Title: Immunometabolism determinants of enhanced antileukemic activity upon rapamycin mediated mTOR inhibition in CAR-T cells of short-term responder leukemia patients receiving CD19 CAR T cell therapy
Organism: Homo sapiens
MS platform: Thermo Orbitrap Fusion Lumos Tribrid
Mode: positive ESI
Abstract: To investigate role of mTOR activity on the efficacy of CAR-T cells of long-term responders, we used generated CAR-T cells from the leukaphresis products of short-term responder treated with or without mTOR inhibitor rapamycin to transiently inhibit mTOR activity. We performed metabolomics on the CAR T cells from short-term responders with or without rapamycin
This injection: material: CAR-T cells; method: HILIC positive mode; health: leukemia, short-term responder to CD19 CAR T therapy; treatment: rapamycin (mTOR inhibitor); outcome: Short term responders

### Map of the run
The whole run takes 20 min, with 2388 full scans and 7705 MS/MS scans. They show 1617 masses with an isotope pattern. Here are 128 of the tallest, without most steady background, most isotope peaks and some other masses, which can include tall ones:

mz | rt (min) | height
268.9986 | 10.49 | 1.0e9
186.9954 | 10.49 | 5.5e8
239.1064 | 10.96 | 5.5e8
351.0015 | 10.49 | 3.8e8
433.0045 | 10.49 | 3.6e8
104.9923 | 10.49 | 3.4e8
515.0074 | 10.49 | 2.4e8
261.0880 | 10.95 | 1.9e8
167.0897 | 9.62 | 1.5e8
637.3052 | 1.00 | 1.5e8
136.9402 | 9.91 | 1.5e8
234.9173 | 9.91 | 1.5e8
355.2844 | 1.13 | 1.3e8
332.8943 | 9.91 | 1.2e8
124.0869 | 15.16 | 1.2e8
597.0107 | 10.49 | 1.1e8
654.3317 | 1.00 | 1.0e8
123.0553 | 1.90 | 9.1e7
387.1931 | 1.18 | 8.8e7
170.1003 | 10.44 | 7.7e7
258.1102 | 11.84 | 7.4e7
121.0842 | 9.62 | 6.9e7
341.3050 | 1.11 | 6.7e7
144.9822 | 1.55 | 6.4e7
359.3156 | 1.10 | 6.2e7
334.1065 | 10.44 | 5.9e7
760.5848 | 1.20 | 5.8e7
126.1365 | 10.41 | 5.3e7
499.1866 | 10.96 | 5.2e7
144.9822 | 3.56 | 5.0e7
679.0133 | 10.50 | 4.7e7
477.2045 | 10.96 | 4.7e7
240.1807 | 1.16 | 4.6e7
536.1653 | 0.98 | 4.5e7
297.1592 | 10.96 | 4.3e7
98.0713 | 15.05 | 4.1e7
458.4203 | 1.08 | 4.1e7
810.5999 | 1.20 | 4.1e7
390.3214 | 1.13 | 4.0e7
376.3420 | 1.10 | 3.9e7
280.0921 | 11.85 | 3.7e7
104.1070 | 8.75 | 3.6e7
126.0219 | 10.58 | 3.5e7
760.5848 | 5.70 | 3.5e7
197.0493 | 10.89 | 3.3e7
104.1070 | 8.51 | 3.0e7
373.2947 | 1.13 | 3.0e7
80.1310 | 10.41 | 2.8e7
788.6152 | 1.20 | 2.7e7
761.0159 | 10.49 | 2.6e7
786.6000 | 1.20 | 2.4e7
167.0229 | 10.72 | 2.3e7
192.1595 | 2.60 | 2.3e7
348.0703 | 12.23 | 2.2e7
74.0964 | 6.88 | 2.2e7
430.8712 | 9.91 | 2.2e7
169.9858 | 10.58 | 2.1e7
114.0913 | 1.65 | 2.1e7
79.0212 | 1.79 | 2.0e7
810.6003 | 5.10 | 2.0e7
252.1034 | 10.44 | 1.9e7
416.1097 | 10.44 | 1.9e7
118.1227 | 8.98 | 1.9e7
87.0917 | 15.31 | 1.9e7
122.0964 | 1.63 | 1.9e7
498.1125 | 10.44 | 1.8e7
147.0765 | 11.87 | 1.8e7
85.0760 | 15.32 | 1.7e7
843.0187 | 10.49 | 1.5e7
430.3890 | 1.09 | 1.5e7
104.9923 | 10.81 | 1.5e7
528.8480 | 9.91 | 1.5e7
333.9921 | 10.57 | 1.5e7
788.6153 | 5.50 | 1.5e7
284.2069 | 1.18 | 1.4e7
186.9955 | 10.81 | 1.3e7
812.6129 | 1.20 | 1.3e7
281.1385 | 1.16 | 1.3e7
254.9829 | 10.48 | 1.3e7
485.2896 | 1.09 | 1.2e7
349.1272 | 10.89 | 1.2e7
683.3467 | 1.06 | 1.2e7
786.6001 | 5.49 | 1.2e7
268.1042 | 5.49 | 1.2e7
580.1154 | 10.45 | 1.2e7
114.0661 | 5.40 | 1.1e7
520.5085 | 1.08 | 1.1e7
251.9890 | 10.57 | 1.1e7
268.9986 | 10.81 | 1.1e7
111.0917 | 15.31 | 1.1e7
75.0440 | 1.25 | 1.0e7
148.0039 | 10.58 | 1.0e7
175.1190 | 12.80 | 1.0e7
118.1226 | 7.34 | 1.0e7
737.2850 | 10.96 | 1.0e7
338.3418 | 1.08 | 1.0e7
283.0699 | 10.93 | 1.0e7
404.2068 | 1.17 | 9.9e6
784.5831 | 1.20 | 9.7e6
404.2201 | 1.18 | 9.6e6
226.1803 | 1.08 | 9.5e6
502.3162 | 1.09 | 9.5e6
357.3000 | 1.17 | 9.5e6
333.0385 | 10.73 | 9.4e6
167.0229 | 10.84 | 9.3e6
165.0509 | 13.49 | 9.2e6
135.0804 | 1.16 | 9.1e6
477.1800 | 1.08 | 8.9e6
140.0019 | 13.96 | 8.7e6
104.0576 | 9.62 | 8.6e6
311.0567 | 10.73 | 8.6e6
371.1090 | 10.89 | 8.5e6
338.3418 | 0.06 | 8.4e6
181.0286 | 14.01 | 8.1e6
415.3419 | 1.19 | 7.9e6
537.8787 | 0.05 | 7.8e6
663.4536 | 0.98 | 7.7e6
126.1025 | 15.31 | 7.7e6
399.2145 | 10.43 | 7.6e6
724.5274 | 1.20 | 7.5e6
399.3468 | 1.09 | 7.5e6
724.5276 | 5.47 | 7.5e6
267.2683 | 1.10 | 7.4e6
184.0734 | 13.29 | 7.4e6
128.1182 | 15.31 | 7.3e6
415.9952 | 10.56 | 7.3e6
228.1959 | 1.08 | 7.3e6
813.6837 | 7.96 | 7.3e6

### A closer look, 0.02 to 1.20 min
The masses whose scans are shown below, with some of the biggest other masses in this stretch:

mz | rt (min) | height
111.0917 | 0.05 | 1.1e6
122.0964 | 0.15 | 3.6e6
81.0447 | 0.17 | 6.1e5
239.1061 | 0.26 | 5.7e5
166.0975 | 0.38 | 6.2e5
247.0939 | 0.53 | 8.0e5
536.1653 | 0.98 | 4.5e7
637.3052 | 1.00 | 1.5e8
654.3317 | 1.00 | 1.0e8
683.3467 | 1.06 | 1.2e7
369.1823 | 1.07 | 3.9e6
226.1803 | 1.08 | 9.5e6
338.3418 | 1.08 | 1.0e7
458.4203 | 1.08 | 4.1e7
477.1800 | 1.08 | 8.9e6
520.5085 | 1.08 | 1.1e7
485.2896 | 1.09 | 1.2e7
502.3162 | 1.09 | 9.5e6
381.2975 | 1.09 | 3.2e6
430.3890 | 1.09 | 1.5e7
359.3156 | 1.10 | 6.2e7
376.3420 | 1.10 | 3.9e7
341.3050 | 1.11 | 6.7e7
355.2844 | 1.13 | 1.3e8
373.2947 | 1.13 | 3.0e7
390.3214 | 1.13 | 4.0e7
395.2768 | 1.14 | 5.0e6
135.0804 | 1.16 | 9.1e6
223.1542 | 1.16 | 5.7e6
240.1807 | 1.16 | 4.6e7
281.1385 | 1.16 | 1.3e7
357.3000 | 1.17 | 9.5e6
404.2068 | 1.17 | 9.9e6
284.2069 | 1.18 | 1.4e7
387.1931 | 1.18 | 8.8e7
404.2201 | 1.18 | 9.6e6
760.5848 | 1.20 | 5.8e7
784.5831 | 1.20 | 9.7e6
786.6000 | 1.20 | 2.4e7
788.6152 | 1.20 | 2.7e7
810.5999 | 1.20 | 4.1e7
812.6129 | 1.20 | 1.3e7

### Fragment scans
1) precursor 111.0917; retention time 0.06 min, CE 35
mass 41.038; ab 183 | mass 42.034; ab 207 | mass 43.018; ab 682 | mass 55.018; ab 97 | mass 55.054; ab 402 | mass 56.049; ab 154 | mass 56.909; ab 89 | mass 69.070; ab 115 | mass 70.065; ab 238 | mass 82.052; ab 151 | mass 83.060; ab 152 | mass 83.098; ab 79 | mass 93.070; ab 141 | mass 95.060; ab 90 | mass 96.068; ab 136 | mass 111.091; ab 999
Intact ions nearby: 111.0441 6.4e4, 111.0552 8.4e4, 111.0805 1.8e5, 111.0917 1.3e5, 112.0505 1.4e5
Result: Assigned product ions: 70.065 C4H8N+, 55.054 C4H7+, 42.034 C2H4N+, 41.038 C3H5+. Ion formula C6H11N2+; adduct and structure open. Estimated probability 0.94. The spectrum may be mixed.

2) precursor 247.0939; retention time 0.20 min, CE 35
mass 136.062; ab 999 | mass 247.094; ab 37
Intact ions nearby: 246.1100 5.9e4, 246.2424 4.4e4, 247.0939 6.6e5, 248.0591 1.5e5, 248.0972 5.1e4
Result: Ion formula C10H11N6O2+; adduct and structure open. Estimated probability 0.95.
Structure candidates for C10H10N6O2 [M+H]+, most likely first: Nc1ncnc2c1ncn2C1CCC(=O)NC1=O (in silico), p=9%; O=C1CCC(C(=O)Nc2ncnc3nc[nH]c23)N1 (in silico), p=6%; none of these, p=85%

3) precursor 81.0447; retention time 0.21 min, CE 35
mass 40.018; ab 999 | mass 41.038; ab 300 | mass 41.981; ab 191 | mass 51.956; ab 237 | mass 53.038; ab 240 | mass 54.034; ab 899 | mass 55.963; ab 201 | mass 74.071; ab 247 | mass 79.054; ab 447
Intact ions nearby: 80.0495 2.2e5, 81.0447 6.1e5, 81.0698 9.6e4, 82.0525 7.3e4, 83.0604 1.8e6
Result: Ion formula C4H5N2+; adduct and structure open. Estimated probability 1.00.

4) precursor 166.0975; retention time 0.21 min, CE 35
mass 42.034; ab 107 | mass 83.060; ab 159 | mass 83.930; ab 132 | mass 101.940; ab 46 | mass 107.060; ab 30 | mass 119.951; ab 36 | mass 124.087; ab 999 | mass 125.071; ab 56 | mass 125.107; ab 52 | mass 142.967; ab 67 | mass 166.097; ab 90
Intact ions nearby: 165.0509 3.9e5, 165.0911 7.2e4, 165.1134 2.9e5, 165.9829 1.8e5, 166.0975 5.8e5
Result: Assigned product ions: 125.071 C6H9N2O+, 124.087 C6H10N3+, 83.060 C4H7N2+, 42.034 C2H4N+. Likely formula C8H11N3O ([M+H]+, ion C8H12N3O+). Estimated probability 0.99. Likely class: Organonitrogen compounds.

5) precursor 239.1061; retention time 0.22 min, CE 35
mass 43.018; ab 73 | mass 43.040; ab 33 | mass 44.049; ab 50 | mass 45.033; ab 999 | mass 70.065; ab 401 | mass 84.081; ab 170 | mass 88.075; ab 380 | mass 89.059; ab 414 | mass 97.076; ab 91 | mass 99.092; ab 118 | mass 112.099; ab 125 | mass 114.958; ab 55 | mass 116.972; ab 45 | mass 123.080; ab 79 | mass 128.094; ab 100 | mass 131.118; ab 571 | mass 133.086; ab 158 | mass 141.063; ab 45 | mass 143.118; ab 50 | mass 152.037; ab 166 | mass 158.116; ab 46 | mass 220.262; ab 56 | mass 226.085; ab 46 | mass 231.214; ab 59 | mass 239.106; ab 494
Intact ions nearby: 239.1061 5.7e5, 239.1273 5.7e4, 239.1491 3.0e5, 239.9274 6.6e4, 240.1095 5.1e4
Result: Fragments: 152.037 C4H10NO3S+, 131.118 C6H15N2O+, 88.075 C4H10NO+, 84.081 C5H10N+, 70.065 C4H8N+, 45.033 C2H5O+. Tentative: 4-(2-Hydroxyethyl)-1-piperazineethanesulfonic acid (C8H18N2O4S, [M+H]+), O=S(=O)([O-])CCN1CC[NH+](CCO)CC1, or a close isomer. Belongs to Diazinanes.

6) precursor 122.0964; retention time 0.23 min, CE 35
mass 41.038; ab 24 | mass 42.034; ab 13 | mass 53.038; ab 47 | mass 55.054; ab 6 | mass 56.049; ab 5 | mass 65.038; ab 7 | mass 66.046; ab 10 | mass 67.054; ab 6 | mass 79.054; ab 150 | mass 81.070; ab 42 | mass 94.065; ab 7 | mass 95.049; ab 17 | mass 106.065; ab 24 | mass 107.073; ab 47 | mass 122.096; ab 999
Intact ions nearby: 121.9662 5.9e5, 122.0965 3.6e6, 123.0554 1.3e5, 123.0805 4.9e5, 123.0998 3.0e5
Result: Fragments: 106.065 C7H8N+, 81.070 C6H9+, 79.054 C6H7+, 53.038 C4H5+, 42.034 C2H4N+, 41.038 C3H5+. Likely formula C8H11N ([M+H]+, ion C8H12N+). Estimated probability 0.97. Likely class: Pyridines and derivatives.
Structure candidates for C8H11N [M+H]+, most likely first: 2,4,6-Trimethylpyridine, Cc1cc(C)nc(C)c1, p=28%; 2,3,6-trimethylpyridine, Cc1ccc(C)c(C)n1, p=15%; none of these, p=57%

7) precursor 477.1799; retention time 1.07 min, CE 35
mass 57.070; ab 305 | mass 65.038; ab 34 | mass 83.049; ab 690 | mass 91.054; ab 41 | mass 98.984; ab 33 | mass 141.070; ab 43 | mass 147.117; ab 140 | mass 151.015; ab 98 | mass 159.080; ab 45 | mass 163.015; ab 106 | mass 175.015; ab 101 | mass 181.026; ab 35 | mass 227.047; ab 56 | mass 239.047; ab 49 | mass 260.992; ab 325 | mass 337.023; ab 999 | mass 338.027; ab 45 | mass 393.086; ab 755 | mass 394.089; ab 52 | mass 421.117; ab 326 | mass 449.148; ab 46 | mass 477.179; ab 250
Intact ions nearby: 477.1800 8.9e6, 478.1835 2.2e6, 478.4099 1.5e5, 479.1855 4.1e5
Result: Precursor loses C4H8 to 421.117. Likely formula C21H34O8P2 ([M+H]+, ion C21H35O8P2+). Estimated probability 0.75.
Structure candidates for C21H34O8P2 [M+H]+, most likely first: CCOP1(=O)OCC2(CO1)COP(=O)(Oc1ccc(C(C)(C)C)cc1C(C)(C)C)OC2 (in silico), p=11%; CCOP1(=O)OCC2(CO1)COP(=O)(Oc1c(C(C)(C)C)cccc1C(C)(C)C)OC2 (in silico), p=4%; none of these, p=85%

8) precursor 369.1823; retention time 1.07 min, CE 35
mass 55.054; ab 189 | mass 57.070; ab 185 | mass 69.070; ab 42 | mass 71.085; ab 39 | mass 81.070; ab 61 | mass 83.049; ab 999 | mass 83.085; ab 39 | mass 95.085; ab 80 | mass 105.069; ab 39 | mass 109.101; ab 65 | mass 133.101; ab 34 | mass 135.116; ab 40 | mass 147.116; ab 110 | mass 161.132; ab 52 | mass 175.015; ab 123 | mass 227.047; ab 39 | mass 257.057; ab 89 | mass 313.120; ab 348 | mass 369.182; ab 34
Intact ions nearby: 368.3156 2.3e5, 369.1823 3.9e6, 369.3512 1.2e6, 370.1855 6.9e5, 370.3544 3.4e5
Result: Precursor loses C4H8 to 313.120. Tentative formulas, best first: C19H30O5P+, score 0.81; C24H26NaO2+, score 0.11. If right, neutral C19H29O5P, [M+H]+. If C19H30O5P+: fragments: 313.120 C15H22O5P+, 83.049 C5H7O+, 55.054 C4H7+. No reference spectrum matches.

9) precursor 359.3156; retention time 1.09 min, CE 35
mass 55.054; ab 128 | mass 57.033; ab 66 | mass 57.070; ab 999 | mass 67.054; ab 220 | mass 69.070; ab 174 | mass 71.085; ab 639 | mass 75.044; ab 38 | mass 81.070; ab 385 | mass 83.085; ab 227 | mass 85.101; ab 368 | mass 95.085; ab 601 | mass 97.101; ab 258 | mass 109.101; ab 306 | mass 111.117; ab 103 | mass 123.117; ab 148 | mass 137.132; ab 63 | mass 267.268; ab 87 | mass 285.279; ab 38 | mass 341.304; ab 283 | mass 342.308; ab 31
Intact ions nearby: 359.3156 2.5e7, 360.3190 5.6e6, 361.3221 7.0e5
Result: [M+H]+ of MG 18:0, C21H42O4; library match, given at the level the spectrum supports. (monoacylglycerol)

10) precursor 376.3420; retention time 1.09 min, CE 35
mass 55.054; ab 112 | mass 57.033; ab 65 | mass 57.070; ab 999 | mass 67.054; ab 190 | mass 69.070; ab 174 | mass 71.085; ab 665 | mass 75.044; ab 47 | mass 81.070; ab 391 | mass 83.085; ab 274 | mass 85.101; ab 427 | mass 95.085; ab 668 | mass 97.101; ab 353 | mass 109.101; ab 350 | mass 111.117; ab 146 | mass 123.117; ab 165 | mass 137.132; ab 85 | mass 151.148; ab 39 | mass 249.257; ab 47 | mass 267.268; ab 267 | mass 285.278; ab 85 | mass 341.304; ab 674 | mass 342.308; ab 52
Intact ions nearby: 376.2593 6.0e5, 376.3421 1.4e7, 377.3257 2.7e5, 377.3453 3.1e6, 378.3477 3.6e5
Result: Appears at about the same time as scan 9, and the two masses fit one molecule, C21H42O4, as [M+H]+ there and [M+NH4]+ here. Precursor loses H2O + NH3 to 341.304. A weak lead: MG 18:0, C21H42O4, [M+NH4]+. Estimated probability 0.52.

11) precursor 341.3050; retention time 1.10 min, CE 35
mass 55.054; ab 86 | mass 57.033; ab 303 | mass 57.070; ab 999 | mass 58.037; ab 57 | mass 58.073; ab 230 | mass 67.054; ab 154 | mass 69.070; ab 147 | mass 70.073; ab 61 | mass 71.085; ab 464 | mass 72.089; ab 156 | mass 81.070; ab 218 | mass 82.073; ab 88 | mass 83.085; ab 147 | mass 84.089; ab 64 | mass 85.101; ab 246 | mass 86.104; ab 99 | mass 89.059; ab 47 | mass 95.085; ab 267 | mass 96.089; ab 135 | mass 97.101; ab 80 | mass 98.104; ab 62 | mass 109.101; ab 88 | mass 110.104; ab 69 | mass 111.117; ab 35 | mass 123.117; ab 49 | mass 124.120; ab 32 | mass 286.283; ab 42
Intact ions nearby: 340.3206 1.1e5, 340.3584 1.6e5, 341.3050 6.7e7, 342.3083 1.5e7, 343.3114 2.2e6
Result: Comes out with scan 9, and together they fit one molecule, C21H42O4, as [M+H]+ there and [M+H-H2O]+ here. Probably MG 18:0, C21H42O4, as [M+H-H2O]+. Estimated probability 0.78.

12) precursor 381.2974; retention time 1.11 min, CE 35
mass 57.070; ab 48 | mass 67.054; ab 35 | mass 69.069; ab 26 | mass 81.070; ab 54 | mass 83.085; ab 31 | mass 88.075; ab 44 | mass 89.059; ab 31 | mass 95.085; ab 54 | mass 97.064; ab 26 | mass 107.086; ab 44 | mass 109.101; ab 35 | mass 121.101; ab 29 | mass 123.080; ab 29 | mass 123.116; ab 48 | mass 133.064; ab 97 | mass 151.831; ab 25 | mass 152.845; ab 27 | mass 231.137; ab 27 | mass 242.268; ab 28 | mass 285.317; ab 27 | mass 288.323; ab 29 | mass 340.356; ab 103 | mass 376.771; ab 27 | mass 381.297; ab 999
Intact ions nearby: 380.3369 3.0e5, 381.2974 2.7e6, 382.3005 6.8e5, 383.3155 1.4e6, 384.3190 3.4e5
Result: Appears at about the same time as scan 9, and the two masses fit one molecule, C21H42O4, as [M+H]+ there and [M+Na]+ here. That would make the ion C21H42NaO4+.

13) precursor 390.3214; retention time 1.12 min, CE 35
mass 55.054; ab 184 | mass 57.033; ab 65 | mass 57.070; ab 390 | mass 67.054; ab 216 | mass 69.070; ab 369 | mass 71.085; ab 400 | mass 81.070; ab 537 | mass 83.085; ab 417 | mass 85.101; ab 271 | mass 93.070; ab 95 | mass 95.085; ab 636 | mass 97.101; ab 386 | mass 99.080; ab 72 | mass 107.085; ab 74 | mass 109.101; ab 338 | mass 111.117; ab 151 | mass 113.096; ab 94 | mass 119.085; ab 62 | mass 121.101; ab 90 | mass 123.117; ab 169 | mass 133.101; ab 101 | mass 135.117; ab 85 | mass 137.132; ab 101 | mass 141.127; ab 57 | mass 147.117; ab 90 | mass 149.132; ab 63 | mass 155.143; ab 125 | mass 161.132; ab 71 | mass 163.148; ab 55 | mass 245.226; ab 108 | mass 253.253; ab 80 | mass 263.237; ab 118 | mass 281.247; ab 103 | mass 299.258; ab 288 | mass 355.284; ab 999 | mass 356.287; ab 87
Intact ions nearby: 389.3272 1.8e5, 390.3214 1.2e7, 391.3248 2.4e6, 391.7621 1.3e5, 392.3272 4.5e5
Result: Precursor loses H2O + NH3 to 355.284, C3H9NO2 to 299.258. Assigned product ions: 355.284 C21H39O4+, 95.085 C7H11+. A weak lead: MG 18:1;O, C21H40O5, [M+NH4]+. Estimated probability 0.68.

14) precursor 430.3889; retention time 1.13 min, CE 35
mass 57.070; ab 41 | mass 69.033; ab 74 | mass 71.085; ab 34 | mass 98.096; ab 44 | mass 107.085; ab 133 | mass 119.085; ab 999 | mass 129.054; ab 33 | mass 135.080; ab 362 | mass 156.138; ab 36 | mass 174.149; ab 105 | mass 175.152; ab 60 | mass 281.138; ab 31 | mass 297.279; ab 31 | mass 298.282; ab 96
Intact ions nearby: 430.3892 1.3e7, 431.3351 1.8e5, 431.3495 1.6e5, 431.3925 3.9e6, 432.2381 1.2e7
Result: Likely formula C25H51NO4 ([M+H]+, ion C25H52NO4+). Estimated probability 0.70.
Structure candidates for C25H51NO4 [M+H]+, most likely first: CCCCCCCCCCCCCCCC(=O)OC(C)CN(CC(C)O)CC(C)O (in silico), p=17%; none of these, p=83%

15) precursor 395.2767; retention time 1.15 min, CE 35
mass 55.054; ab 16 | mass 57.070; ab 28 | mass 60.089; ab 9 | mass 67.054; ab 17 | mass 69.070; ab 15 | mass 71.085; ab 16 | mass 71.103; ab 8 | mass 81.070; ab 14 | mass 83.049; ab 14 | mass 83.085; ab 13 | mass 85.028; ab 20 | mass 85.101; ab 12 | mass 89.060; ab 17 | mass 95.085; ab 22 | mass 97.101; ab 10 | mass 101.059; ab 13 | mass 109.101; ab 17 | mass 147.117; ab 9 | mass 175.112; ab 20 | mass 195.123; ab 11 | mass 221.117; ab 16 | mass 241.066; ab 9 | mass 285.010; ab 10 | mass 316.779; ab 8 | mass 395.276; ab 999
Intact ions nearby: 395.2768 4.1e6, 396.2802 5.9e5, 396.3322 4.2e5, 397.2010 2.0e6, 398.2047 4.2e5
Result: Elutes with scan 13, and the two masses fit one molecule, C21H40O5, as [M+NH4]+ there and [M+Na]+ here. Probably MG 18:1;O, C21H40O5, as [M+Na]+. Another ion of the same compound would help confirm this. Estimated probability 0.85.

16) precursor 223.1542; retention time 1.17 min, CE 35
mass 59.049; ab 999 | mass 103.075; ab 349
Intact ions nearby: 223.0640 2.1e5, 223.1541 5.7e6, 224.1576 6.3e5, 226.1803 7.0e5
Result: Peaks explained: 103.075 C5H11O2+, 59.049 C3H7O+. [M+H]+ of C10H22O5, probably Tetraglyme, COCCOCCOCCOCCOC. Estimated probability 0.78. Likely class: Organooxygen compounds.
Structure candidates for C10H22O5 [M+H]+, most likely first: Tetraglyme, COCCOCCOCCOCCOC, p=78%; none of these, p=22%

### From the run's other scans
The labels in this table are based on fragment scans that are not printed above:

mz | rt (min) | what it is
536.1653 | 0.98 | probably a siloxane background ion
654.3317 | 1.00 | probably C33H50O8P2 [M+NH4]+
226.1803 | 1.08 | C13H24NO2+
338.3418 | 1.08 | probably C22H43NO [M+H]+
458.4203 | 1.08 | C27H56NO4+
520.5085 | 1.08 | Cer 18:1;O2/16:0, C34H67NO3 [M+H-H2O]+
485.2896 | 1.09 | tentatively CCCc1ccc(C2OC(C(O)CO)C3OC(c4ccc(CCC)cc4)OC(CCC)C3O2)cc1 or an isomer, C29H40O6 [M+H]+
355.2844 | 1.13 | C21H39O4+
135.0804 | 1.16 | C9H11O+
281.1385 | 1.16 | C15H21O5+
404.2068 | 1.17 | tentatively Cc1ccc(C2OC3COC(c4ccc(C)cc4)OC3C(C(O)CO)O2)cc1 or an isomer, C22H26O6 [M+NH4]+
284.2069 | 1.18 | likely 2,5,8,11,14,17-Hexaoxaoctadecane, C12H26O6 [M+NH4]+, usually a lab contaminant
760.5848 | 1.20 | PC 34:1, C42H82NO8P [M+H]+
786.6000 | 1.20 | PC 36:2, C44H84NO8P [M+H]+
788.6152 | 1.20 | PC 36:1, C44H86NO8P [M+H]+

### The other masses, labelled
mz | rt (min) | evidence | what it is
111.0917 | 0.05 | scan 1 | C6H11N2+ (the spectrum may be mixed)
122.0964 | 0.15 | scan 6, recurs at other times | probably C8H11N [M+H]+ (perhaps background, or a peak's tail)
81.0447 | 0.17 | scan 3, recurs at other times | C4H5N2+ (perhaps background, or a peak's tail)
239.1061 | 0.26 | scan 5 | tentatively 4-(2-Hydroxyethyl)-1-piperazineethanesulfonic acid or an isomer, C8H18N2O4S [M+H]+, usually a lab contaminant
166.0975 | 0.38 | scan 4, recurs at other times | probably C8H11N3O [M+H]+ (perhaps background, or a peak's tail)
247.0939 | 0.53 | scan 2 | C10H11N6O2+
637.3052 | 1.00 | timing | probably [M+H]+ of the molecule that gives 654.3317 (C33H50O8P2)
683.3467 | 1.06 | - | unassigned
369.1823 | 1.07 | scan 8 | unassigned
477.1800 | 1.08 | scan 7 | probably C21H34O8P2 [M+H]+
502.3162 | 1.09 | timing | probably [M+NH4]+ of the molecule that gives 485.2896 (C29H40O6)
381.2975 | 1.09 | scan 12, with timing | probably [M+Na]+ of the molecule that gives 359.3156 (putatively MG 18:0)
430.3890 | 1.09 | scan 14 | probably C25H51NO4 [M+H]+
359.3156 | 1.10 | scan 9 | putatively MG 18:0, C21H42O4 [M+H]+
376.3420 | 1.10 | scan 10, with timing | probably [M+NH4]+ of the molecule that gives 359.3156 (putatively MG 18:0)
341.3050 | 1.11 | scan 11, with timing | probably [M+H-H2O]+ of the molecule that gives 359.3156 (putatively MG 18:0)
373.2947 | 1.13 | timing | probably [M+H]+ of the molecule that gives 395.2768 (likely MG 18:1;O)
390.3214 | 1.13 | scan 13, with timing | probably [M+NH4]+ of the molecule that gives 395.2768 (likely MG 18:1;O)
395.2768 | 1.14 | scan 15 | likely MG 18:1;O, C21H40O5 [M+Na]+
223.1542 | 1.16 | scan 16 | likely Tetraglyme, C10H22O5 [M+H]+, usually a lab contaminant
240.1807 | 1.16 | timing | probably [M+NH4]+ of the molecule that gives 223.1542 (likely Tetraglyme), usually a lab contaminant
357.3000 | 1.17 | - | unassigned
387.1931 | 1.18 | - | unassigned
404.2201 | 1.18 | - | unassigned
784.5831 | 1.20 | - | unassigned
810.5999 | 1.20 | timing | probably [M+Na]+ of the molecule that gives 788.6152 (PC 36:1)
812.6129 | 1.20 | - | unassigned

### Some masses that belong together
- At 1.00 min, 2 masses probably come from one molecule, C33H50O8P2: 654.3317 [M+NH4]+ and 637.3052 [M+H]+.
- At 1.09 min, 2 masses probably come from one molecule, tentatively CCCc1ccc(C2OC(C(O)CO)C3OC(c4ccc(CCC)cc4)OC(CCC)C3O2)cc1 or an isomer (C29H40O6): 485.2896 [M+H]+ and 502.3162 [M+NH4]+.
- At 1.10 min, 4 masses probably come from one molecule, putatively MG 18:0 (C21H42O4): 359.3156 [M+H]+, 381.2975 [M+Na]+, 376.3420 [M+NH4]+ and 341.3050 [M+H-H2O]+.
- At 1.14 min, 3 masses probably come from one molecule, likely MG 18:1;O (C21H40O5): 395.2768 [M+Na]+, 373.2947 [M+H]+ and 390.3214 [M+NH4]+.
- At 1.16 min, 2 masses probably come from one molecule, likely Tetraglyme (C10H22O5), usually a lab contaminant: 223.1542 [M+H]+ and 240.1807 [M+NH4]+.
- At 1.20 min, 2 masses probably come from one molecule, PC 36:1 (C44H86NO8P): 788.6152 [M+H]+ and 810.5999 [M+Na]+.